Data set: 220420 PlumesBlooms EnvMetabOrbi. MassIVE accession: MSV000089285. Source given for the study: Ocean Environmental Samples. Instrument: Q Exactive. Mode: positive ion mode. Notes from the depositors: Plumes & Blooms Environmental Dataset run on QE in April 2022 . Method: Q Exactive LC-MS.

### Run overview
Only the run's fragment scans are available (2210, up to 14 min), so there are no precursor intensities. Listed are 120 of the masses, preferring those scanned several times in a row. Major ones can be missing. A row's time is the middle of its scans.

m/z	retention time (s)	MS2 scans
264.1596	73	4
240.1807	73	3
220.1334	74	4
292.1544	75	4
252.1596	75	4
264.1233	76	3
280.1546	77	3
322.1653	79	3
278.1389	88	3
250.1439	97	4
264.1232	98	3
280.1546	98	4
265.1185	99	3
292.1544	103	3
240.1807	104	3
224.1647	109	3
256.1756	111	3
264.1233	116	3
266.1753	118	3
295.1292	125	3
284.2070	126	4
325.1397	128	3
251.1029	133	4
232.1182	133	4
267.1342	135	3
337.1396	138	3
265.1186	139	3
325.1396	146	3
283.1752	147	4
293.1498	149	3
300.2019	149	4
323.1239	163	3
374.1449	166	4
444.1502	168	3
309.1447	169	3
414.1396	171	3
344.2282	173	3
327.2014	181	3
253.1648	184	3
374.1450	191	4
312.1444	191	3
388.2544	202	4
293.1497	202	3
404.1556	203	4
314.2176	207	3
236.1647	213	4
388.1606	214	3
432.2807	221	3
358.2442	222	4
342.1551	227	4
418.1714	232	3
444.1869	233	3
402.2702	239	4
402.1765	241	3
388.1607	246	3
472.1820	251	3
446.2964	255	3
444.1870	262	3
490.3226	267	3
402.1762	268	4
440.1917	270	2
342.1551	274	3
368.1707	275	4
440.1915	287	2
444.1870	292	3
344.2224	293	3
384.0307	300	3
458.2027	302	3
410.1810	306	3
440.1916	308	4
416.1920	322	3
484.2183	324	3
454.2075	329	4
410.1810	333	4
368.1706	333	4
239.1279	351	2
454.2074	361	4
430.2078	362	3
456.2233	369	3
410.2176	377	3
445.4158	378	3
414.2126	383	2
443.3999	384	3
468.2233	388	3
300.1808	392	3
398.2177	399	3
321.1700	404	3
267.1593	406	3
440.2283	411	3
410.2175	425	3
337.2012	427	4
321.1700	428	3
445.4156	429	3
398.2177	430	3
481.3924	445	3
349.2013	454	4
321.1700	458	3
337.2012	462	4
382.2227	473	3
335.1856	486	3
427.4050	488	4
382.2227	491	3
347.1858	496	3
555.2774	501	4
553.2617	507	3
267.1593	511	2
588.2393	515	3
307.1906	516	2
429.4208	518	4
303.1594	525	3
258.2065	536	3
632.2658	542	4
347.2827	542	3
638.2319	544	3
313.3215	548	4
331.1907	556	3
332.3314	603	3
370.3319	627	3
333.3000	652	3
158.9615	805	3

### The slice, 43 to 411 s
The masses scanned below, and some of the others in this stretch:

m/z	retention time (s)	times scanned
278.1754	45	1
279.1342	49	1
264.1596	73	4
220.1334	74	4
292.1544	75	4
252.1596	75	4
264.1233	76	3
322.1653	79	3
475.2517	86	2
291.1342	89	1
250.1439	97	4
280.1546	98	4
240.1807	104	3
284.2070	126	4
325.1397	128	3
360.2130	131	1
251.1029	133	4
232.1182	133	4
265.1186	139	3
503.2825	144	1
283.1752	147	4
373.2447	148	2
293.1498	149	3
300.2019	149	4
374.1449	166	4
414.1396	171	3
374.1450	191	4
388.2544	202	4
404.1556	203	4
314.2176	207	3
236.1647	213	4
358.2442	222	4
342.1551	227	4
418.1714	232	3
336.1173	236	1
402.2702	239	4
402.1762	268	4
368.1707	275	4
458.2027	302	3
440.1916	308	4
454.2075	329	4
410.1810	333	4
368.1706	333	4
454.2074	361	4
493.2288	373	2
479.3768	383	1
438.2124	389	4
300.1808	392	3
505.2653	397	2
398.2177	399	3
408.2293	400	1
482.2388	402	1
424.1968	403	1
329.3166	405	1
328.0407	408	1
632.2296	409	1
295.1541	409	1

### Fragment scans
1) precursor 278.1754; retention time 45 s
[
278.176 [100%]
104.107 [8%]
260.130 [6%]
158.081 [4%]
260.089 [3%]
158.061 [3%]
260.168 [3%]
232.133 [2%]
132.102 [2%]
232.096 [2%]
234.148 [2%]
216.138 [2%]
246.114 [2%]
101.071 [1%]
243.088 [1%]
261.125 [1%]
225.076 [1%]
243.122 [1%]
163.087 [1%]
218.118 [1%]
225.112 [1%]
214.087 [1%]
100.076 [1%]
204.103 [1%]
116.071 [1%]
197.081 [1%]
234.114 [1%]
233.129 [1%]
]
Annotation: The ion is C16H24NO3+.

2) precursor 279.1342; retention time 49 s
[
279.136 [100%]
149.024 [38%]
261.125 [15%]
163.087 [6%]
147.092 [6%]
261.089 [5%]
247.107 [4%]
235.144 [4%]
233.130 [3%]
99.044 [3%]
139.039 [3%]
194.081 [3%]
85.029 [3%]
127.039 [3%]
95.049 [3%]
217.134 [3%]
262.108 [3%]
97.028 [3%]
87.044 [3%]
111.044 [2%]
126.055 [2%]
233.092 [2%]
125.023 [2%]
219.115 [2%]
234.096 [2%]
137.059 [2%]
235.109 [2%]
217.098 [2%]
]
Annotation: Neutral losses: H2O to 261.125, CH4O to 247.107, CO2 to 235.144, C5H8O4 to 147.092. Fragments with one fitting formula: 147.092 C9H11N2+, 139.039 C7H7O3+, 127.039 C6H7O3+, 126.055 C6H8NO2+, 125.023 C6H5O3+, 111.044 C6H7O2+, 99.044 C5H7O2+, 97.028 C5H5O2+, 95.049 C6H7O+, 87.044 C4H7O2+, 85.029 C4H5O2+.

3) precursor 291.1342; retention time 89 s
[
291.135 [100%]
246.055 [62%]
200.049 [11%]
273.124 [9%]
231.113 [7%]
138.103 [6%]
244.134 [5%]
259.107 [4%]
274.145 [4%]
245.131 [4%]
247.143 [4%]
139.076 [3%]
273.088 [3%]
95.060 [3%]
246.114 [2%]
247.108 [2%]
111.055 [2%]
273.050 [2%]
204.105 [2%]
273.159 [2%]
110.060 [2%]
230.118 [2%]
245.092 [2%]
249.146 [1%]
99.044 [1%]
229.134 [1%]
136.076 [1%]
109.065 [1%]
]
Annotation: Ion formula probably C15H19N2O4+. The call may need more than this one scan.

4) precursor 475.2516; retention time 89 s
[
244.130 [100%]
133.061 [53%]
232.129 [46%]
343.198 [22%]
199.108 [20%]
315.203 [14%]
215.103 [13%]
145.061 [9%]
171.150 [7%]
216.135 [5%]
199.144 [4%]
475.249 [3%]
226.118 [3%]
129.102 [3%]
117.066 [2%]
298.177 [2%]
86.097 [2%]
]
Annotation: Tentative formulas, best first: C19H35N6O8+, score 0.27. Fragments with one fitting formula: 171.150 C9H19N2O+, 145.061 C5H9N2O3+.

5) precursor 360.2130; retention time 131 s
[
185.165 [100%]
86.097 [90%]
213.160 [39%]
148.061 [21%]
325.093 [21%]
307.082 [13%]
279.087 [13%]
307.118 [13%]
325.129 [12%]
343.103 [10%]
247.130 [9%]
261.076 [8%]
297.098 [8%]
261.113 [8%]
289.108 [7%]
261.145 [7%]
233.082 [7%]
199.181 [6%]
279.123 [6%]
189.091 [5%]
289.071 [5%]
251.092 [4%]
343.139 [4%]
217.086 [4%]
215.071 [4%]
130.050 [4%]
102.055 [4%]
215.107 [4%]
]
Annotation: Ion formula probably C16H30N3O6+. The call may need more than this one scan.
Structure candidates for C16H29N3O6 [M+H]+, most likely first: Glu-Val-Leu, CC(C)CC(NC(=O)C(NC(=O)C(N)CCC(=O)O)C(C)C)C(=O)O (0.07); Glu-Leu-Val, CC(C)CC(NC(=O)C(N)CCC(=O)O)C(=O)NC(C(=O)O)C(C)C (0.06); not listed (0.87)
Fragment ions: 261.145: C11H21N2O5+; 247.130: C10H19N2O5+; 217.086: C13H13O3+; 213.160: C11H21N2O2+; 199.181: C11H23N2O+; 189.091: C12H13O2+; 185.165: C10H21N2O+; 148.061: C5H10NO4+; 86.097: C5H12N+

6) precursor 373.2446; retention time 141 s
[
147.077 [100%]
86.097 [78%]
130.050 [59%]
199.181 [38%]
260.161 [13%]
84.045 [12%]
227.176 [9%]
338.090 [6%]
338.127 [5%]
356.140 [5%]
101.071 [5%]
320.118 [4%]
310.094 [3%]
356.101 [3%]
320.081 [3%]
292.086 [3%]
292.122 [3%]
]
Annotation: C17H33N4O5+; most likely C17H32N4O5 as [M+H]+. No structure assigned.
Structure candidates for C17H32N4O5 [M+H]+, most likely first: Leu-Leu-Gln, CC(C)CC(N)C(=O)NC(CC(C)C)C(=O)NC(CCC(N)=O)C(=O)O (0.12); Ile-Ile-Gln, CCC(C)C(N)C(=O)NC(C(=O)NC(CCC(N)=O)C(=O)O)C(C)CC (0.09); Leu-Ile-Gln, CCC(C)C(NC(=O)C(N)CC(C)C)C(=O)NC(CCC(N)=O)C(=O)O (0.08); Ile-Leu-Gln, CCC(C)C(N)C(=O)NC(CC(C)C)C(=O)NC(CCC(N)=O)C(=O)O (0.07); not listed (0.64)
Fragment ions: 260.161: C11H22N3O4+; 227.176: C12H23N2O2+; 199.181: C11H23N2O+; 147.077: C5H11N2O3+; 130.050: C5H8NO3+; 101.071: C4H9N2O+; 86.097: C5H12N+; 84.045: C4H6NO+

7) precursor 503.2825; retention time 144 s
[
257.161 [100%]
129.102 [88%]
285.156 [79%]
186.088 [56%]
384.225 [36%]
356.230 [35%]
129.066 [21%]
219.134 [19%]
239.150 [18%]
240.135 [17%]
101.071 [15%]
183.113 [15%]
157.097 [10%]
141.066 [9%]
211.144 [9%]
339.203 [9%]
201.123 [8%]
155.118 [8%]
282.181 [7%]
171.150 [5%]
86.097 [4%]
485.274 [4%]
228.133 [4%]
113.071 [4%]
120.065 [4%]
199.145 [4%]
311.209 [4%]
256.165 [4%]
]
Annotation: Ion formula probably C21H39N6O8+.
Fragment ions: 485.274: C21H37N6O7+; 384.225: C17H30N5O5+; 356.230: C16H30N5O4+; 339.203: C16H27N4O4+; 285.156: C12H21N4O4+; 282.181: C14H24N3O3+; 257.161: C11H21N4O3+; 240.135: C11H18N3O3+; 239.150: C11H19N4O2+; 219.134: C9H19N2O4+; 211.144: C11H19N2O2+; 201.123: C9H17N2O3+; 186.088: C7H12N3O3+; 183.113: C9H15N2O2+; 171.150: C9H19N2O+; 157.097: C7H13N2O2+; 155.118: C8H15N2O+; 141.066: C6H9N2O2+; 129.102: C6H13N2O+; 129.066: C5H9N2O2+; 120.065: C4H10NO3+; 113.071: C5H9N2O+; 101.071: C4H9N2O+; 86.097: C5H12N+

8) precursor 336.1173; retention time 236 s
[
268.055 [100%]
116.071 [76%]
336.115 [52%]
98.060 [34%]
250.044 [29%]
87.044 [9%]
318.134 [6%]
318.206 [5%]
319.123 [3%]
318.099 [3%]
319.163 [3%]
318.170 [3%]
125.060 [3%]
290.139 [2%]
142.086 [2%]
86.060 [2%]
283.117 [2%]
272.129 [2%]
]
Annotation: Tentative formulas, best first: C16H19FN3O2S+, score 0.81; C14H27BrNO3+, score 0.08. Top candidate: [M+H]+ of C16H18FN3O2S. Assuming C16H19FN3O2S+: assigned product ions: 268.055 C11H11FN3O2S+, 250.044 C11H9FN3OS+, 116.071 C5H10NO2+, 98.060 C5H8NO+, 87.044 C4H7O2+. Neutral losses: C5H8 to 268.055.

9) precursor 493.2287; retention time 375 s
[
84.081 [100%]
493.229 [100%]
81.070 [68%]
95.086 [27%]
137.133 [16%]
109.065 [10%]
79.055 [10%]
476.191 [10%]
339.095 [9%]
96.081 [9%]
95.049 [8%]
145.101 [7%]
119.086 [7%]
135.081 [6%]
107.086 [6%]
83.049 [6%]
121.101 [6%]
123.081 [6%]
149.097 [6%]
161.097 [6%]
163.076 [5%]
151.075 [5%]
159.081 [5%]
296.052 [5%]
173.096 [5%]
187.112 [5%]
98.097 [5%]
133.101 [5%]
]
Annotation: Fragments with one fitting formula: 151.075 C9H11O2+, 149.097 C10H13O+, 145.101 C11H13+, 137.133 C10H17+, 135.081 C9H11O+, 133.101 C10H13+, 123.081 C8H11O+, 121.101 C9H13+, 119.086 C9H11+, 109.065 C7H9O+, 107.086 C8H11+, 98.097 C6H12N+, 96.081 C6H10N+, 95.086 C7H11+, 95.049 C6H7O+, 84.081 C5H10N+, 83.049 C5H7O+, 81.070 C6H9+, 79.055 C6H7+.

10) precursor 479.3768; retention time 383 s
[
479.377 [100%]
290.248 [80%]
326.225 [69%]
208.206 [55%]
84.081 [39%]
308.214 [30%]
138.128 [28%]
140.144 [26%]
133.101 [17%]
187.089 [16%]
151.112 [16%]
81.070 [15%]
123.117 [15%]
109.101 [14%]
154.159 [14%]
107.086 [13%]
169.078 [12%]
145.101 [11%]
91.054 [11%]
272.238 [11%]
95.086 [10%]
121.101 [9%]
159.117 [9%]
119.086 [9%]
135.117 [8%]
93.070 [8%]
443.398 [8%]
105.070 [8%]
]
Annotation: Fragments with one fitting formula: 159.117 C12H15+, 154.159 C10H20N+, 151.112 C10H15O+, 145.101 C11H13+, 140.144 C9H18N+, 138.128 C9H16N+, 135.117 C10H15+, 133.101 C10H13+, 123.117 C9H15+, 121.101 C9H13+, 119.086 C9H11+, 109.101 C8H13+, 107.086 C8H11+, 105.070 C8H9+, 95.086 C7H11+, 93.070 C7H9+, 91.054 C7H7+, 84.081 C5H10N+, 81.070 C6H9+.

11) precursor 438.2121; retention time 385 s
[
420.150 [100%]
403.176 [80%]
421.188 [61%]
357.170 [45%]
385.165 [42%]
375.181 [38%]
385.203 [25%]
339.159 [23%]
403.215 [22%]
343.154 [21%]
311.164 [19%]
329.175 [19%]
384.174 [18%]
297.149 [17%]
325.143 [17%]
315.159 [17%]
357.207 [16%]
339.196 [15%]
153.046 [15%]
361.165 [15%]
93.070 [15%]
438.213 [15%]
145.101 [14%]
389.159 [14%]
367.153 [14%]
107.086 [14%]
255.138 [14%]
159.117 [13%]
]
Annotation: C22H32NO8+; most likely C22H28O8 as [M+NH4]+. No structure assigned.
Fragment ions: 438.213: precursor; 403.176: C22H27O7+; 385.165: C22H25O6+; 375.181: C21H27O6+; 361.165: C20H25O6+; 357.170: C21H25O5+; 343.154: C20H23O5+; 339.159: C21H23O4+; 329.175: C20H25O4+; 325.143: C20H21O4+; 315.159: C19H23O4+; 311.164: C20H23O3+; 297.149: C19H21O3+; 255.138: C17H19O2+; 159.117: C12H15+; 145.101: C11H13+; 107.086: C8H11+; 93.070: C7H9+

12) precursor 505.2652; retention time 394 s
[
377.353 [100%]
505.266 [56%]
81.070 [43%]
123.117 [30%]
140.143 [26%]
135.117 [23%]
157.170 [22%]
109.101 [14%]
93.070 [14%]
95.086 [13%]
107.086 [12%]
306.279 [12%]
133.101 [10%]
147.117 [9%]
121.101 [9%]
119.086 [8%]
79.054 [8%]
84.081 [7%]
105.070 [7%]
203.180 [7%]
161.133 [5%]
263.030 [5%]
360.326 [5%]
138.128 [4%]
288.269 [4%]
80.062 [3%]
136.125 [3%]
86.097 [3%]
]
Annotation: Fragments with one fitting formula: 161.133 C12H17+, 157.170 C9H21N2+, 147.117 C11H15+, 140.143 C9H18N+, 135.117 C10H15+, 133.101 C10H13+, 123.117 C9H15+, 121.101 C9H13+, 119.086 C9H11+, 109.101 C8H13+, 107.086 C8H11+, 105.070 C8H9+, 95.086 C7H11+, 93.070 C7H9+, 84.081 C5H10N+, 81.070 C6H9+, 79.054 C6H7+.

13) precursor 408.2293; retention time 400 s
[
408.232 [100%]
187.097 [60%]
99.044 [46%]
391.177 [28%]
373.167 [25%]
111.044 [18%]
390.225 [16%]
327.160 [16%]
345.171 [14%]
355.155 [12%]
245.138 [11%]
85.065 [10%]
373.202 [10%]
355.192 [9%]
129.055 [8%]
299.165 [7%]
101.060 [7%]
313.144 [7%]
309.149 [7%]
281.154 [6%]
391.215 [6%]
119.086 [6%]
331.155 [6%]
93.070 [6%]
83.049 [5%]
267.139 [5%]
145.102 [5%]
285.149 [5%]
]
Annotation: Fragments with one fitting formula: 145.102 C11H13+, 129.055 C6H9O3+, 119.086 C9H11+, 111.044 C6H7O2+, 101.060 C5H9O2+, 99.044 C5H7O2+, 93.070 C7H9+, 85.065 C5H9O+, 83.049 C5H7O+.

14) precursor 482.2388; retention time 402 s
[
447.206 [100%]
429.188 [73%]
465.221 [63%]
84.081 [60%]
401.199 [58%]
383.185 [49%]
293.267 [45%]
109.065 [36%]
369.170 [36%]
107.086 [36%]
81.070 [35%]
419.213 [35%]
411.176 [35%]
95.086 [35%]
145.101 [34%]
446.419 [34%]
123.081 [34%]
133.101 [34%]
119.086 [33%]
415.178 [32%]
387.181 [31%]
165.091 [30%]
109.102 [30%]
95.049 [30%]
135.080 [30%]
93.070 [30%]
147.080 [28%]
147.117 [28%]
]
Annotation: The ion is C24H36NO9+.
Fragment ions: 387.181: C22H27O6+; 383.185: C23H27O5+; 369.170: C22H25O5+; 165.091: C10H13O2+; 147.117: C11H15+; 147.080: C10H11O+; 145.101: C11H13+; 135.080: C9H11O+; 133.101: C10H13+; 123.081: C8H11O+; 119.086: C9H11+; 109.102: C8H13+; 109.065: C7H9O+; 107.086: C8H11+; 95.086: C7H11+; 95.049: C6H7O+; 93.070: C7H9+; 81.070: C6H9+

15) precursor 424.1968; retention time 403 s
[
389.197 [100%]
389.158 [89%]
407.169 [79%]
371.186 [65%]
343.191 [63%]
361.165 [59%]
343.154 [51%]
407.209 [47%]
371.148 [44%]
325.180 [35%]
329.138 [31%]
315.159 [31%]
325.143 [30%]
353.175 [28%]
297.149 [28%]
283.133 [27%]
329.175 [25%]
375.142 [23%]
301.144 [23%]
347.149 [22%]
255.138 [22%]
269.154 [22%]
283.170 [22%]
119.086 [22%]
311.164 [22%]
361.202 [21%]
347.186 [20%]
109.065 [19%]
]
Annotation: C21H30NO8+; most likely C21H26O8 as [M+NH4]+. No structure assigned.
Fragment ions: 407.169: C21H27O8+; 361.165: C20H25O6+; 347.186: C20H27O5+; 347.149: C19H23O6+; 343.154: C20H23O5+; 329.175: C20H25O4+; 329.138: C19H21O5+; 325.143: C20H21O4+; 315.159: C19H23O4+; 311.164: C20H23O3+; 301.144: C18H21O4+; 297.149: C19H21O3+; 283.170: C19H23O2+; 283.133: C18H19O3+; 269.154: C18H21O2+; 255.138: C17H19O2+; 119.086: C9H11+; 109.065: C7H9O+

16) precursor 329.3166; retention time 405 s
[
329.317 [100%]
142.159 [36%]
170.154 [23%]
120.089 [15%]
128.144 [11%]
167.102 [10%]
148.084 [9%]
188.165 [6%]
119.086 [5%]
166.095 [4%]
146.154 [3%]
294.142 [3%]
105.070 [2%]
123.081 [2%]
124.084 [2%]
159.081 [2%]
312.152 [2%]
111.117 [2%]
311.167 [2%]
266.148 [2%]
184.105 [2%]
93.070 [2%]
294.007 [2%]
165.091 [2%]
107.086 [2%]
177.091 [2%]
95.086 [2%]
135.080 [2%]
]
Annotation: C19H41N2O2+; most likely C19H40N2O2 as [M+H]+. No structure assigned. A better scan would help confirm this.
Fragment ions: 329.317: precursor; 188.165: C10H22NO2+; 170.154: C10H20NO+; 146.154: C8H20NO+; 142.159: C9H20N+; 135.080: C9H11O+; 128.144: C8H18N+; 123.081: C8H11O+; 119.086: C9H11+; 111.117: C8H15+; 107.086: C8H11+; 105.070: C8H9+; 95.086: C7H11+; 93.070: C7H9+

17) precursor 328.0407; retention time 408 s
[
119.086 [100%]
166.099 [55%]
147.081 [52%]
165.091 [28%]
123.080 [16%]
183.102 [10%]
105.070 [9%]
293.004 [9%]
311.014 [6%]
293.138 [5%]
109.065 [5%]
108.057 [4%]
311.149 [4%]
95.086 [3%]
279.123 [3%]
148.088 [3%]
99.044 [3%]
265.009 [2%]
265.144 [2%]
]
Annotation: Tentative formulas, best first: C14H15ClNO4S+, score 0.37. Fragments with one fitting formula: 123.080 C8H11O+, 119.086 C9H11+, 105.070 C8H9+.

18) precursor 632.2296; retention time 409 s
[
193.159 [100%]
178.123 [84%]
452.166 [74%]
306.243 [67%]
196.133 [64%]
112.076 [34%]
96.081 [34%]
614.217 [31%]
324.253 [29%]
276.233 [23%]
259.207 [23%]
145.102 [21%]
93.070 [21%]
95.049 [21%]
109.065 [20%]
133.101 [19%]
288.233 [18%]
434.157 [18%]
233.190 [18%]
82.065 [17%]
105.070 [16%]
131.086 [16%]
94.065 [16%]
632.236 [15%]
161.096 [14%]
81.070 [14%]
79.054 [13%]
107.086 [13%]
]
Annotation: Tentative formulas, best first: C38H34NO8+, score 0.32. Neutral losses: C6H12O6 to 452.166. Fragments with one fitting formula: 145.102 C11H13+, 133.101 C10H13+, 131.086 C10H11+, 112.076 C6H10NO+, 109.065 C7H9O+, 107.086 C8H11+, 105.070 C8H9+, 96.081 C6H10N+, 95.049 C6H7O+, 94.065 C6H8N+, 93.070 C7H9+, 82.065 C5H8N+, 81.070 C6H9+, 79.054 C6H7+.

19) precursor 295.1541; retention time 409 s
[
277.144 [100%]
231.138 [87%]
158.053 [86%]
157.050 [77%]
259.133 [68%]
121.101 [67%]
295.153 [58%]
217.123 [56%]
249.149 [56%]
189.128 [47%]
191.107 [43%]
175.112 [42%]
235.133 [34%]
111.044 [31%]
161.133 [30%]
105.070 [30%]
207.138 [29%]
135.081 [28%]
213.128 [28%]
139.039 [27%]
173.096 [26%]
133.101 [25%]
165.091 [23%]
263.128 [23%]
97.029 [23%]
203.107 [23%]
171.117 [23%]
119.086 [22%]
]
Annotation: Neutral losses: H2O to 277.144, 2 H2O to 259.133, CH2O2 to 249.149, CH2O2 + H2O to 231.138. Fragments with one fitting formula: 171.117 C13H15+, 165.091 C10H13O2+, 161.133 C12H17+, 157.050 C7H9O4+, 139.039 C7H7O3+, 135.081 C9H11O+, 133.101 C10H13+, 121.101 C9H13+, 119.086 C9H11+, 111.044 C6H7O2+, 105.070 C8H9+, 97.029 C5H5O2+.

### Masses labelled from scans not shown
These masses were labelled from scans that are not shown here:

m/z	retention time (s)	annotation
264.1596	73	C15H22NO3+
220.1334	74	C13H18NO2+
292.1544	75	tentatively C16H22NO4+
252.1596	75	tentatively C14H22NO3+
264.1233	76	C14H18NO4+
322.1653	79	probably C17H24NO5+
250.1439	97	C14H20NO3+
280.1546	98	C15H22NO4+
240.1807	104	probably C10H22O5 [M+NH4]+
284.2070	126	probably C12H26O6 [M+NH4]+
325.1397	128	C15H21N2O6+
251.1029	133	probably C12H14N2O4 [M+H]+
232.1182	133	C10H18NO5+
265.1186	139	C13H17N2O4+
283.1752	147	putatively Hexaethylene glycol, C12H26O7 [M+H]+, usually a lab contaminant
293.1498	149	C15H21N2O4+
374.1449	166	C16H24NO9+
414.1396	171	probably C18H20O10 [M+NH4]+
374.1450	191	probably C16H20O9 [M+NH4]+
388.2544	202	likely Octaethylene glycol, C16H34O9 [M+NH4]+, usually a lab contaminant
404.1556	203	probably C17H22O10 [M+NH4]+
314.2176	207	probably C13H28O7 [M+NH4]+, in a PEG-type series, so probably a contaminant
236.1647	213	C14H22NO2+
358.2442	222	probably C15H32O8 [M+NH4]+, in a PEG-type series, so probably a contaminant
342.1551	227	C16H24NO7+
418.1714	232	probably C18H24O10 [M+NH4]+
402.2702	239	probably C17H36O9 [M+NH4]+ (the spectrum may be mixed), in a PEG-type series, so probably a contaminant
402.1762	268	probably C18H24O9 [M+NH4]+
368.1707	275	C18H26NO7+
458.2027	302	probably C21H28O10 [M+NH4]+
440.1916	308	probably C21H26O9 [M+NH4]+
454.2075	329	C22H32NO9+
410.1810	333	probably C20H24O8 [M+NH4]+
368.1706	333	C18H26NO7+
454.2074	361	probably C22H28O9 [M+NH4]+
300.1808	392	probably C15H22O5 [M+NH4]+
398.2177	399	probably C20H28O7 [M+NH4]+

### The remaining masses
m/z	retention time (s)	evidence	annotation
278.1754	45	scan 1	probably C16H24NO3+
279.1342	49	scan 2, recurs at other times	not assigned (perhaps background, or a peak's tail)
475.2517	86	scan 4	not assigned
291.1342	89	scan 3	tentatively C15H19N2O4+
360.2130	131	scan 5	tentatively C16H30N3O6+
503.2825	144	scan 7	tentatively C21H39N6O8+
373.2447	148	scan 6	probably C17H32N4O5 [M+H]+
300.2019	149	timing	probably [M+NH4]+ of the molecule that gives 283.1752 (putatively Hexaethylene glycol), usually a lab contaminant
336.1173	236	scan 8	not assigned
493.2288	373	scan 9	not assigned
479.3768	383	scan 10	not assigned
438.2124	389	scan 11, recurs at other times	probably C22H28O8 [M+NH4]+ (perhaps background, or a peak's tail)
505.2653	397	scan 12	not assigned
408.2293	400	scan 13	not assigned
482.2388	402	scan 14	C24H36NO9+
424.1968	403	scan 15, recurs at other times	probably C21H26O8 [M+NH4]+ (perhaps background, or a peak's tail)
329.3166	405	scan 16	probably C19H40N2O2 [M+H]+
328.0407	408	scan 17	not assigned
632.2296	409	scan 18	not assigned
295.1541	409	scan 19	not assigned

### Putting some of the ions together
- At 147 s, 2 masses probably come from one molecule, putatively Hexaethylene glycol (C12H26O7), usually a lab contaminant: 283.1752 [M+H]+ and 300.2019 [M+NH4]+.